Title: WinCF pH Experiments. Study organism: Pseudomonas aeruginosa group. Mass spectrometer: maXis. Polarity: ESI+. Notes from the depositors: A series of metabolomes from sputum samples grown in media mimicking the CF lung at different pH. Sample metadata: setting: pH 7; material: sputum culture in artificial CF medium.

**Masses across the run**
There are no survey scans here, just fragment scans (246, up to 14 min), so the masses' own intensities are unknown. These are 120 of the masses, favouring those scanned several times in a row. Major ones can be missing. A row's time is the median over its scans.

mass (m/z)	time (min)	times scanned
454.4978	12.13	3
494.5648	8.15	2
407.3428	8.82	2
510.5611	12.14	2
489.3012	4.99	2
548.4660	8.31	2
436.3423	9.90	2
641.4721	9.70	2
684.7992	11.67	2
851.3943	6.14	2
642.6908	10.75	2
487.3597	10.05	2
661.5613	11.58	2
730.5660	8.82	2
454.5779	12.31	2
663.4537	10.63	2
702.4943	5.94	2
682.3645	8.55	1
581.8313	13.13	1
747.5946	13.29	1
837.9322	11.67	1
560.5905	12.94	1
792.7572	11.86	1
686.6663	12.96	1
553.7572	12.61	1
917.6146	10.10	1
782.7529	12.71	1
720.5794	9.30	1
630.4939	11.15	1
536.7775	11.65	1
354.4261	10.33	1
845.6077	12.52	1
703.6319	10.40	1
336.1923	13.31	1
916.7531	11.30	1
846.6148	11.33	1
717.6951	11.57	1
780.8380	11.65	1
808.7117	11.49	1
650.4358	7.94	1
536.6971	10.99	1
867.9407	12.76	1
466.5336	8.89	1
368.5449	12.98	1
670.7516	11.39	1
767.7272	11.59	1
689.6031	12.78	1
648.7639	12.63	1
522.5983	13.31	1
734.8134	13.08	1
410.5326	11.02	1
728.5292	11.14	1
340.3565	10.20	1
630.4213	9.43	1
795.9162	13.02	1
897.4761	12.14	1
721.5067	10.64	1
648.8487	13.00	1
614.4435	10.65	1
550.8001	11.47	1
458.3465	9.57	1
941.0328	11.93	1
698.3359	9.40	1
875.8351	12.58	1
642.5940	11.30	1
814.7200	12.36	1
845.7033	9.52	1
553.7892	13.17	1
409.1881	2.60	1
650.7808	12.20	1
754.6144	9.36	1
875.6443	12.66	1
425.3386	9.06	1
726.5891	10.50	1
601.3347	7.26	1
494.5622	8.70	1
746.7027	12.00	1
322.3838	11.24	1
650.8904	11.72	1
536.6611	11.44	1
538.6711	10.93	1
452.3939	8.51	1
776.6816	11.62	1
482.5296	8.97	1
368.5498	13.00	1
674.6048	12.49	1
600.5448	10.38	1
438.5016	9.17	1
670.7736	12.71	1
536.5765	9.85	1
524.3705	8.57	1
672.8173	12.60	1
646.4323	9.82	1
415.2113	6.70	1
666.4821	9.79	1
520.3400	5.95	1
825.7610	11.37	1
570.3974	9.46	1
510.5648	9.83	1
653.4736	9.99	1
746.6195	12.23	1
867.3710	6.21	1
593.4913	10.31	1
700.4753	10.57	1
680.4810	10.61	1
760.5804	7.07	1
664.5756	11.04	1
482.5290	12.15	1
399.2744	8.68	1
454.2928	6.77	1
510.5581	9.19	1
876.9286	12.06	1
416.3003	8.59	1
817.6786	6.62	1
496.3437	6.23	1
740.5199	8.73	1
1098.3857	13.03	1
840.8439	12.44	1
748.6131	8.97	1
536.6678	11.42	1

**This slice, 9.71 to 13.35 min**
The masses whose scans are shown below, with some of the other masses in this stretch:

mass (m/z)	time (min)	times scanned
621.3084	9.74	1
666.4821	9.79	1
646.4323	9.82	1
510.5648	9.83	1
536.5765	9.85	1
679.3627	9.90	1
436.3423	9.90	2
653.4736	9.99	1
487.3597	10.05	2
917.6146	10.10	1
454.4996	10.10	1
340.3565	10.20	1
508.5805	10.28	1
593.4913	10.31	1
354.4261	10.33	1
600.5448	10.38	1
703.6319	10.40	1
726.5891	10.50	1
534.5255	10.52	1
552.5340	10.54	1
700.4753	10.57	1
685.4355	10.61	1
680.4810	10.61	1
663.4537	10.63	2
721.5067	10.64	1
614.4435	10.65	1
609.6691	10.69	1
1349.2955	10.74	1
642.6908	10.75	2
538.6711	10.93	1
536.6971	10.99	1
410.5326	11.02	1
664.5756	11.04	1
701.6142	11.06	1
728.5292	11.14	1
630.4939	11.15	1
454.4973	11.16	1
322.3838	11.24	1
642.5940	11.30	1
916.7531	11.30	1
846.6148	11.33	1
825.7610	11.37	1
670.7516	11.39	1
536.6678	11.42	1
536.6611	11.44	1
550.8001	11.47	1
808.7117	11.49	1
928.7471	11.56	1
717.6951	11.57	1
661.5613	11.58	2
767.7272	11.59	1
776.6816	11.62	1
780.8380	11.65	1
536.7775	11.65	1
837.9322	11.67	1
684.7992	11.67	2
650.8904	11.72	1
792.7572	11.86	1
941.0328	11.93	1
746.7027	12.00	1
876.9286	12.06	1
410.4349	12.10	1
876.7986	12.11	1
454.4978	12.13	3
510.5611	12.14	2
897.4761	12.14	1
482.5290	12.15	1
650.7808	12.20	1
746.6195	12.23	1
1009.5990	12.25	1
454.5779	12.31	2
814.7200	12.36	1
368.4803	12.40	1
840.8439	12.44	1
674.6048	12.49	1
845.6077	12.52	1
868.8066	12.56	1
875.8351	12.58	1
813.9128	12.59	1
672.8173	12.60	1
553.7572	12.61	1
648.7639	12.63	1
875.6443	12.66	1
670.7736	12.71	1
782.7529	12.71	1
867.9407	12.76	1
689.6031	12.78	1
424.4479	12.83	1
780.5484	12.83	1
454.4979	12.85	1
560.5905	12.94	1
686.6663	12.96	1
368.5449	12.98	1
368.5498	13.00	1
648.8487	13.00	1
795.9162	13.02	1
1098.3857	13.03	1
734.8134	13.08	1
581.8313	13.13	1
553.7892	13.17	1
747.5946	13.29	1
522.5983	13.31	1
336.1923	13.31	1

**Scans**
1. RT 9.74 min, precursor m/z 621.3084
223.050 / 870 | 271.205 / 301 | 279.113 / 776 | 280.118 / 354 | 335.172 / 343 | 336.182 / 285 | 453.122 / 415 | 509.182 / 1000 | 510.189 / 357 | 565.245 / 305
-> Ion C33H51O7P2+, likely [M+H]+ of C33H50O7P2; structure open. A better scan would help confirm this.
Peak formulas, by exact mass: 565.245: C29H43O7P2+ loss of C4H8; 510.189: C25H36O7P2+•; 509.182: C25H35O7P2+; 453.122: C21H27O7P2+; 271.205: C19H27O+
Structure candidates for C33H50O7P2 [M+H]+, most likely first: CC(C)(C)c1ccc(OP2OCC3(CO2)COP(=O)(Oc2ccc(C(C)(C)C)cc2C(C)(C)C)OC3)c(C(C)(C)C)c1 (0.12); not listed (0.88)

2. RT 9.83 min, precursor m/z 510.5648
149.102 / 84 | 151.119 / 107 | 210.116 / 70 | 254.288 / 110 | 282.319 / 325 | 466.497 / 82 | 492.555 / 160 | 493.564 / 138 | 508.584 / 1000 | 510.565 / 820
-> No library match. No confident formula. Neutral losses: H2O to 492.555.

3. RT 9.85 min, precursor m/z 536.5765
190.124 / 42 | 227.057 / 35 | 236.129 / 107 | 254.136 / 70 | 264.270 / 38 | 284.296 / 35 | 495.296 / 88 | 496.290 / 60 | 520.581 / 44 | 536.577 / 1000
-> Best ion formula, uncertain: C36H74NO+. A better scan would help confirm this.

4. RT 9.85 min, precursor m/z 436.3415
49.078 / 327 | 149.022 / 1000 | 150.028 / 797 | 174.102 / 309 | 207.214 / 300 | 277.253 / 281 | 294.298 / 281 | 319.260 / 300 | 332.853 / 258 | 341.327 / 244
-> Best ion formula, uncertain: C26H46NO4+. Some main peaks are unassigned, so the spectrum may be mixed.

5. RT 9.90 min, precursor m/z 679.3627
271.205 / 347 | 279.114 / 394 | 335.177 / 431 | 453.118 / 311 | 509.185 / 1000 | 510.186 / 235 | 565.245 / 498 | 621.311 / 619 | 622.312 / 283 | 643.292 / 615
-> Best ion formula, uncertain: C35H57N2O7P2+. This ion alone may not settle the call.
Peak formulas, by exact mass: 621.311: C33H51O7P2+ loss of C2H6N2; 565.245: C29H43O7P2+; 509.185: C25H35O7P2+

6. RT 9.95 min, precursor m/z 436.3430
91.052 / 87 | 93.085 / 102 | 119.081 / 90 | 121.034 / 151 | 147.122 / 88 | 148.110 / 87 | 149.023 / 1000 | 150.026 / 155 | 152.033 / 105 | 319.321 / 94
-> Best ion formula, uncertain: C26H46NO4+.
Peak formulas, by exact mass: 152.033: C7H6NO3+; 149.023: C8H5O3+

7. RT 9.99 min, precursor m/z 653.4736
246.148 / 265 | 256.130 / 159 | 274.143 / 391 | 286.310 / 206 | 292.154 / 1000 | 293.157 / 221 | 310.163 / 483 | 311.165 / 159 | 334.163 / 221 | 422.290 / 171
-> Best ion formula, uncertain: C36H65N2O8+.
Peak formulas, by exact mass: 422.290: C24H40NO5+; 334.163: C18H24NO5+; 310.163: C16H24NO5+; 292.154: C16H22NO4+; 286.310: C18H40NO+; 274.143: C16H20NO3+; 256.130: C13H20O5+•; 246.148: C15H20NO2+

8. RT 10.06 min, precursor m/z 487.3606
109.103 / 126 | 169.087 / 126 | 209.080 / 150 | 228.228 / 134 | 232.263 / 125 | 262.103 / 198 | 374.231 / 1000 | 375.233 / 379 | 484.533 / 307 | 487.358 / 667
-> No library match. No confident formula.

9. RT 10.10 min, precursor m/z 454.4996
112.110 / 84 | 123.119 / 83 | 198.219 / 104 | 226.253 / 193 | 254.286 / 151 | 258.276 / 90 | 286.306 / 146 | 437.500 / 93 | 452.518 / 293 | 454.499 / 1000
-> The ion is C30H64NO+. A better scan would help confirm this.

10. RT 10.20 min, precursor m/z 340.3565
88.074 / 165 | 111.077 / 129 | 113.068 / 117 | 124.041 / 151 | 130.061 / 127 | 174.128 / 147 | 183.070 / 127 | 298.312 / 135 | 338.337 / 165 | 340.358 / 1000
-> Best ion formula, uncertain: C22H46NO+. A better scan would help confirm this. Some main peaks are unassigned, so the spectrum may be mixed.

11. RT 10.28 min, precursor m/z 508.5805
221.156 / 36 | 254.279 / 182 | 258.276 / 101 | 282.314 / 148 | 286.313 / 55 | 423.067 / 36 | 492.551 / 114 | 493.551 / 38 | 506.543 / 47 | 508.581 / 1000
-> Best ion formula, uncertain: C35H74N+. A better scan would help confirm this.

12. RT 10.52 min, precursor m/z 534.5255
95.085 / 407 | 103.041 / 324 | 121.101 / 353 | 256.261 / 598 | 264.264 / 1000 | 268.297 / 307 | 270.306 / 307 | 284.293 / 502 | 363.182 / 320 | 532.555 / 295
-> Best ion formula, uncertain: C35H68NO2+. Some main peaks are unassigned, so the spectrum may be mixed.

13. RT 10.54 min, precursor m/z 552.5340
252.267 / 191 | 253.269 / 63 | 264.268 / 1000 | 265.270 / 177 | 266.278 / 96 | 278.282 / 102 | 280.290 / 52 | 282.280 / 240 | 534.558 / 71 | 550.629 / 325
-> The fragments point to ceramide: Cer 18:1;O2/17:0, C35H69NO3, [M+H]+.
Peak formulas, by exact mass: 282.280: C18H36NO+; 278.282: C19H36N+; 264.268: C18H34N+; 252.267: C17H34N+

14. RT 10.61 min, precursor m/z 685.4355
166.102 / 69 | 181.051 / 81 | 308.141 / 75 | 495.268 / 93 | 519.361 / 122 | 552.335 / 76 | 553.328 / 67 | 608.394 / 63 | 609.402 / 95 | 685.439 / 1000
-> Best ion formula, uncertain: C42H63NaO4P+. This ion alone may not settle the call.

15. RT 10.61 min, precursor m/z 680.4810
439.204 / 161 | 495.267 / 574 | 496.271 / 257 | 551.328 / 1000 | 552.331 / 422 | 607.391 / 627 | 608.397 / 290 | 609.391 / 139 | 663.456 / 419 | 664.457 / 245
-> Likely Tris(2,4-di-tert-butylphenyl)phosphate, CC(C)(C)c1ccc(OP(=O)(Oc2ccc(C(C)(C)C)cc2C(C)(C)C)Oc2ccc(C(C)(C)C)cc2C(C)(C)C)c(C(C)(C)C)c1 (C42H63O4P, [M+NH4]+). Class: Organic phosphoric acids and derivatives.
Peak formulas, by exact mass: 664.457: C42H65O4P+•; 663.456: C42H64O4P+ loss of NH3; 609.391: C37H56NO4P+•; 607.391: C38H56O4P+ loss of C4H11N; 551.328: C34H48O4P+; 495.267: C30H40O4P+; 439.204: C26H32O4P+
Structure candidates for C42H63O4P [M+NH4]+, most likely first: Tris(2,4-di-tert-butylphenyl)phosphate, CC(C)(C)c1ccc(OP(=O)(Oc2ccc(C(C)(C)C)cc2C(C)(C)C)Oc2ccc(C(C)(C)C)cc2C(C)(C)C)c(C(C)(C)C)c1 (0.77); not listed (0.23)

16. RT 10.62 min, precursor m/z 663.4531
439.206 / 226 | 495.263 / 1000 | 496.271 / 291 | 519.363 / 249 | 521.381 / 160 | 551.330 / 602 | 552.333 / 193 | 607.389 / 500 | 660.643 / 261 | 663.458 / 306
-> Appears at about the same time as scan 15, and together they fit one molecule, C42H63O4P, as [M+NH4]+ there and [M+H]+ here. [M+H]+ of C42H63O4P; best candidate, uncertain: Tris(2,4-di-tert-butylphenyl)phosphate, CC(C)(C)c1ccc(OP(=O)(Oc2ccc(C(C)(C)C)cc2C(C)(C)C)Oc2ccc(C(C)(C)C)cc2C(C)(C)C)c(C(C)(C)C)c1.
Peak formulas, by exact mass: 663.458: precursor; 607.389: C38H56O4P+ loss of C4H8; 551.330: C34H48O4P+; 496.271: C30H41O4P+•; 495.263: C30H40O4P+
Structure candidates for C42H63O4P [M+H]+, most likely first: Tris(2,4-di-tert-butylphenyl)phosphate, CC(C)(C)c1ccc(OP(=O)(Oc2ccc(C(C)(C)C)cc2C(C)(C)C)Oc2ccc(C(C)(C)C)cc2C(C)(C)C)c(C(C)(C)C)c1 (0.58); CC(C)(C)c1cc(OP(=O)(Oc2ccc(C(C)(C)C)cc2C(C)(C)C)Oc2ccc(C(C)(C)C)cc2C(C)(C)C)cc(C(C)(C)C)c1 (0.03); not listed (0.39)

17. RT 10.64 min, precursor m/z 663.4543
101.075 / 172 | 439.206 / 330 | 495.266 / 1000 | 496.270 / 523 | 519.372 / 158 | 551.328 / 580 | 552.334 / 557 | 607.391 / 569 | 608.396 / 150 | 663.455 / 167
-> Appears at about the same time as scan 15, and the two masses fit one molecule, C42H63O4P, as [M+NH4]+ there and [M+H]+ here. Level 3: C42H63O4P | [M+H]+ | Tris(2,4-di-tert-butylphenyl)phosphate or isomer | C(C)(C)(C)c1ccc(OP(=O)(Oc2ccc(C(C)(C)C)cc2C(C)(C)C)Oc2ccc(C(C)(C)C)cc2C(C)(C)C)c(C(C)(C)C)c1.
Peak formulas, by exact mass: 663.455: precursor; 607.391: C38H56O4P+ loss of C4H8; 552.334: C34H49O4P+•; 551.328: C34H48O4P+; 496.270: C30H41O4P+•; 495.266: C30H40O4P+; 439.206: C26H32O4P+

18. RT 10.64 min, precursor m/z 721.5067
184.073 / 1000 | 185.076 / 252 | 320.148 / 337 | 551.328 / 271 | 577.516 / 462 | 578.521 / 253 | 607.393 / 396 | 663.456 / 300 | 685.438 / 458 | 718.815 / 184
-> Best ion formula, uncertain: C44H70N2O4P+. This ion alone may not settle the call.

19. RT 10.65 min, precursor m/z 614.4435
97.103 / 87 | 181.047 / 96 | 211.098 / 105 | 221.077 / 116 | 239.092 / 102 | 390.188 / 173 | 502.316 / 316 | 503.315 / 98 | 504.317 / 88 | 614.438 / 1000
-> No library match. No confident formula.

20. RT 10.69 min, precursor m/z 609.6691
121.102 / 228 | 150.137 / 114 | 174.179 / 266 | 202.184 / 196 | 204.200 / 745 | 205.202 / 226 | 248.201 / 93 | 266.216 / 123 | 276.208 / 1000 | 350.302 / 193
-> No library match. No confident formula. Small ions: 121.102 C9H13+.

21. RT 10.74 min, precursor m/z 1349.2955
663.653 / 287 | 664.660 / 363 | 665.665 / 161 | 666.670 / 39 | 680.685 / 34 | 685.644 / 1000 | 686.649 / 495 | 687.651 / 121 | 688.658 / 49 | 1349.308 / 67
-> The ion is C84H170N3O8+. This ion alone may not settle the call. Some main peaks are unassigned, so the spectrum may be mixed.

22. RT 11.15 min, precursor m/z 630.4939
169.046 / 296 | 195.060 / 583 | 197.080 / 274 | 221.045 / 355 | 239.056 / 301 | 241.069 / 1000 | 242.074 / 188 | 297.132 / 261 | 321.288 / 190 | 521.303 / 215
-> Best ion formula, uncertain: C35H68NO8+.

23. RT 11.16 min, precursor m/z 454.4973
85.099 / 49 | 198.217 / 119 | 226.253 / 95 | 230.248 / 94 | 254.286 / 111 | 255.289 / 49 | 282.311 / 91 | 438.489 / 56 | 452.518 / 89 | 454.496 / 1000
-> The ion is C30H64NO+. A better scan would help confirm this.

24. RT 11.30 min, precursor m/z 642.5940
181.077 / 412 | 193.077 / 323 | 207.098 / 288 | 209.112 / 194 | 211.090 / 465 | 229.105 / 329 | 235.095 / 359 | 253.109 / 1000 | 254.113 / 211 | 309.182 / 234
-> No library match. No confident formula.

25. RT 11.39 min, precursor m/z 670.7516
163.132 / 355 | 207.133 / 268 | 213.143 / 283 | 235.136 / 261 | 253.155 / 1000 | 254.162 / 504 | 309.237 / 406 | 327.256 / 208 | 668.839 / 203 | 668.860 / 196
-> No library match. No confident formula. Small ions: 163.132 C8H19O3+.

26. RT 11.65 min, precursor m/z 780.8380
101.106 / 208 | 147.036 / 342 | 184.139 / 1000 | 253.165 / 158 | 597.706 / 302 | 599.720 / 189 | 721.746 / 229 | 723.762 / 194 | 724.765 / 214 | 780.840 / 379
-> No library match. No confident formula. Small ions: 101.106 C5H13N2+.

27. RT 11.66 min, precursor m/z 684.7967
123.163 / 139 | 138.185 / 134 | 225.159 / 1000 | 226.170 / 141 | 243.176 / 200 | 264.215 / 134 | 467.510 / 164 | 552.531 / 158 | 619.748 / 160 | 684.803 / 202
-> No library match. No confident formula.

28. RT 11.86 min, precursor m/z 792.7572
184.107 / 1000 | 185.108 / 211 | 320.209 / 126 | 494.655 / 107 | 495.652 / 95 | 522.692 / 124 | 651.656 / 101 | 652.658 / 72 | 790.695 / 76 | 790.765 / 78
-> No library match. No confident formula.

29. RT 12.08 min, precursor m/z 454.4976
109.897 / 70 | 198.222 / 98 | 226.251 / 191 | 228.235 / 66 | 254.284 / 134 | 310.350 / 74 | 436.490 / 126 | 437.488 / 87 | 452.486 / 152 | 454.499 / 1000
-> Best ion formula, uncertain: C30H64NO+.

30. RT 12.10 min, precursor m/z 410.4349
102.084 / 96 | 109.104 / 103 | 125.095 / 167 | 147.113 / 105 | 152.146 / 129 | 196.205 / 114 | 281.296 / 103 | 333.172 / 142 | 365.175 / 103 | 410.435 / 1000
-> Best ion formula, uncertain: C27H56NO+. A better scan would help confirm this.

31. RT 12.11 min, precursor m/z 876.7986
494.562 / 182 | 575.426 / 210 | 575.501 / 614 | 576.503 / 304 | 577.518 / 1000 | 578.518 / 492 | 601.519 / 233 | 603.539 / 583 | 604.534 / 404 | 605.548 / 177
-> The ion is C55H106NO6+.

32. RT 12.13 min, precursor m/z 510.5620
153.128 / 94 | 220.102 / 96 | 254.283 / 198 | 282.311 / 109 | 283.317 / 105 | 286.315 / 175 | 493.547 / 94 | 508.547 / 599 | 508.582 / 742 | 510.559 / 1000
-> Best ion formula, uncertain: C34H72NO+. A better scan would help confirm this.

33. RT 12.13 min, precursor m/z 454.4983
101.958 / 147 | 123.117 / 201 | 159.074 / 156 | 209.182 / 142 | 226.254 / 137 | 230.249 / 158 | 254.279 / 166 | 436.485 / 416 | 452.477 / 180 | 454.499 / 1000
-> Best ion formula, uncertain: C30H64NO+.

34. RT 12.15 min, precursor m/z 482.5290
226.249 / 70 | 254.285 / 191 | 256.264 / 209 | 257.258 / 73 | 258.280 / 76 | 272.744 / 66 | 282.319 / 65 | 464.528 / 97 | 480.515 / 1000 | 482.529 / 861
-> The ion is C32H68NO+. A better scan would help confirm this.

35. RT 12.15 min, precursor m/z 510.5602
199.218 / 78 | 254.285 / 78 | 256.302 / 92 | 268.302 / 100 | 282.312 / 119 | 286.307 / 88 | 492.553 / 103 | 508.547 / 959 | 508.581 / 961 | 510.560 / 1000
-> Best ion formula, uncertain: C34H72NO+. A better scan would help confirm this.

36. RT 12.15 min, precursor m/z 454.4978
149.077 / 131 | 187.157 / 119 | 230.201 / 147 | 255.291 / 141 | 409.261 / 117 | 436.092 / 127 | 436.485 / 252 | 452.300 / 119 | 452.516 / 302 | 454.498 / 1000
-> Best ion formula, uncertain: C30H64NO+.

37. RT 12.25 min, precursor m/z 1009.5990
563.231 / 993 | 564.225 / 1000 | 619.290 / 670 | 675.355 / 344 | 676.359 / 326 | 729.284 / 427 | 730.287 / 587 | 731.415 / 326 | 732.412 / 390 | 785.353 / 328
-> Best ion formula, uncertain: C52H91NaO15P+. This ion alone may not settle the call.

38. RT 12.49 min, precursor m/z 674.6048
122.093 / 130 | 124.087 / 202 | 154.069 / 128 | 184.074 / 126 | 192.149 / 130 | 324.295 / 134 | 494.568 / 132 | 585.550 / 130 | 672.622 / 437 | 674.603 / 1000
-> Best ion formula, uncertain: C41H81NNaO4+. This ion alone may not settle the call.

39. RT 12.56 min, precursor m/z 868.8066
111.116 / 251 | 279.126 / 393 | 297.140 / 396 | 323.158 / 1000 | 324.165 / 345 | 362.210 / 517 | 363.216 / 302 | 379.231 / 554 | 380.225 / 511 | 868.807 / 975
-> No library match. No confident formula. Small ions: 111.116 C8H15+.

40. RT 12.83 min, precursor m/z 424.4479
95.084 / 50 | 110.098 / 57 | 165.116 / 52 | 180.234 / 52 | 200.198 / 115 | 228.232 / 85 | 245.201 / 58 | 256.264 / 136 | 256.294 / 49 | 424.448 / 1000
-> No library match. No confident formula.

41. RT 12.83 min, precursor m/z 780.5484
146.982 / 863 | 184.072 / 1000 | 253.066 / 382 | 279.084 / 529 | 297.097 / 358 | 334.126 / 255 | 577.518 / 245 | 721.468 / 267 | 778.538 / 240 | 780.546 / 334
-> Best ion formula, uncertain: C44H79NO8P+. A better scan would help confirm this.

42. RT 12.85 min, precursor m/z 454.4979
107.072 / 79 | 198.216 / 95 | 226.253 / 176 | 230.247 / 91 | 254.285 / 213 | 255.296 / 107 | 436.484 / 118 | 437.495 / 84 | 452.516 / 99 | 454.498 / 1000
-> Best ion formula, uncertain: C30H64NO+.

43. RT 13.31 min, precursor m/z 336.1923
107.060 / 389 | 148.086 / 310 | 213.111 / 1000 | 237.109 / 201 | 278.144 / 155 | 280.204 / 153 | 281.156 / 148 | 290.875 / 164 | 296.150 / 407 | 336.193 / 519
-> Best ion formula, uncertain: C18H22N7+. A better scan would help confirm this. Some main peaks are unassigned, so the spectrum may be mixed.

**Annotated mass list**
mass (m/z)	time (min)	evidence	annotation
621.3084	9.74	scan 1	probably C33H50O7P2 [M+H]+
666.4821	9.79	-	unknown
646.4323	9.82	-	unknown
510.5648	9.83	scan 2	unknown
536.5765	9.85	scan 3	tentatively C36H74NO+
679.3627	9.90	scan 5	tentatively C35H57N2O7P2+
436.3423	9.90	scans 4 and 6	tentatively C26H46NO4+ (the spectrum may be mixed)
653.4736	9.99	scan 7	tentatively C36H65N2O8+
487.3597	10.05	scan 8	unknown
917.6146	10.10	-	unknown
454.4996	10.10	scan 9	probably C30H64NO+
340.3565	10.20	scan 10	tentatively C22H46NO+ (the spectrum may be mixed)
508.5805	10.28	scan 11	tentatively C35H74N+
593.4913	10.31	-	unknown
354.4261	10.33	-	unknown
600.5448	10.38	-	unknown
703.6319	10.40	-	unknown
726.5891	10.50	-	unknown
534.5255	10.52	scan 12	tentatively C35H68NO2+ (the spectrum may be mixed)
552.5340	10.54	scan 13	Cer 18:1;O2/17:0, C35H69NO3 [M+H]+
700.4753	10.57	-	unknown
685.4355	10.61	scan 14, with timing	probably [M+Na]+ of the molecule that gives 680.4810 (likely Tris(2,4-di-tert-butylphenyl)phosphate), usually a lab contaminant
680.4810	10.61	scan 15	likely Tris(2,4-di-tert-butylphenyl)phosphate, C42H63O4P [M+NH4]+, usually a lab contaminant
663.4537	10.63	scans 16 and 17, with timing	probably [M+H]+ of the molecule that gives 680.4810 (likely Tris(2,4-di-tert-butylphenyl)phosphate), usually a lab contaminant
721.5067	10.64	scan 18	tentatively C44H70N2O4P+
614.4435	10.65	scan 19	unknown
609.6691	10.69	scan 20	unknown
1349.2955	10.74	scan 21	probably C84H170N3O8+ (the spectrum may be mixed)
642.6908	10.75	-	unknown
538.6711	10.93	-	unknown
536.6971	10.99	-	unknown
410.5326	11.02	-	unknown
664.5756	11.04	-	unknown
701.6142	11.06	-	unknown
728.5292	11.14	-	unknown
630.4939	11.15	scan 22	tentatively C35H68NO8+
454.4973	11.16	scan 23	probably C30H64NO+
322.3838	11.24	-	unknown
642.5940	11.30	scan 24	unknown
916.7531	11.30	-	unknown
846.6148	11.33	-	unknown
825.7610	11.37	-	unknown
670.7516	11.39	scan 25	unknown
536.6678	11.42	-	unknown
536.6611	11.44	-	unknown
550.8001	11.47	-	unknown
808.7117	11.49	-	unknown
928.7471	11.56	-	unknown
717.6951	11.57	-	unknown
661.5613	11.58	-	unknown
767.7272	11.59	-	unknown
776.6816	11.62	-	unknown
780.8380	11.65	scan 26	unknown
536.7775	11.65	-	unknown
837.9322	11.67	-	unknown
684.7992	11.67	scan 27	unknown
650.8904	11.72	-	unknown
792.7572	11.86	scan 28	unknown
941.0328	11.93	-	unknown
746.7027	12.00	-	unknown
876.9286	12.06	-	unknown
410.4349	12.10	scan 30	tentatively C27H56NO+
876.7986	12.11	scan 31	probably C55H106NO6+
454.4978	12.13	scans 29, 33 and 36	tentatively C30H64NO+
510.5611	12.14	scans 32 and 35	tentatively C34H72NO+
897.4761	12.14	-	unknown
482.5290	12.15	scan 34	probably C32H68NO+
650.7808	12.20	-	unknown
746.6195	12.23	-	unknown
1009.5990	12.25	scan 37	tentatively C52H91NaO15P+
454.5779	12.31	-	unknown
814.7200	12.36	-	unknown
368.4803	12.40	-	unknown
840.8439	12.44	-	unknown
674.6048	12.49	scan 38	tentatively C41H81NNaO4+
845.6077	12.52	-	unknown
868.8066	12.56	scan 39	unknown
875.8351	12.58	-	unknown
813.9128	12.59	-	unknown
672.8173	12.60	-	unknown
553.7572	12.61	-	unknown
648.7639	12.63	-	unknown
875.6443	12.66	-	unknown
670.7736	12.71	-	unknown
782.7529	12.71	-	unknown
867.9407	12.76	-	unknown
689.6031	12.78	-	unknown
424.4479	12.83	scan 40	unknown
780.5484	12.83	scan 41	tentatively C44H79NO8P+
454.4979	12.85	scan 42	tentatively C30H64NO+
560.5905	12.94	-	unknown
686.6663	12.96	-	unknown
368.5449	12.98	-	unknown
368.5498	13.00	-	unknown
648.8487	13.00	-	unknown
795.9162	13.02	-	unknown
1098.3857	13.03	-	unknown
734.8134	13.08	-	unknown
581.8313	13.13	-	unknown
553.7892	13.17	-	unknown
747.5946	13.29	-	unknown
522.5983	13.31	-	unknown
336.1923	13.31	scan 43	tentatively C18H22N7+ (the spectrum may be mixed)

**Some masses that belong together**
- At 10.61 min, 3 masses probably come from one molecule, likely Tris(2,4-di-tert-butylphenyl)phosphate (C42H63O4P), usually a lab contaminant: 680.4810 [M+NH4]+, 663.4537 [M+H]+ and 685.4355 [M+Na]+.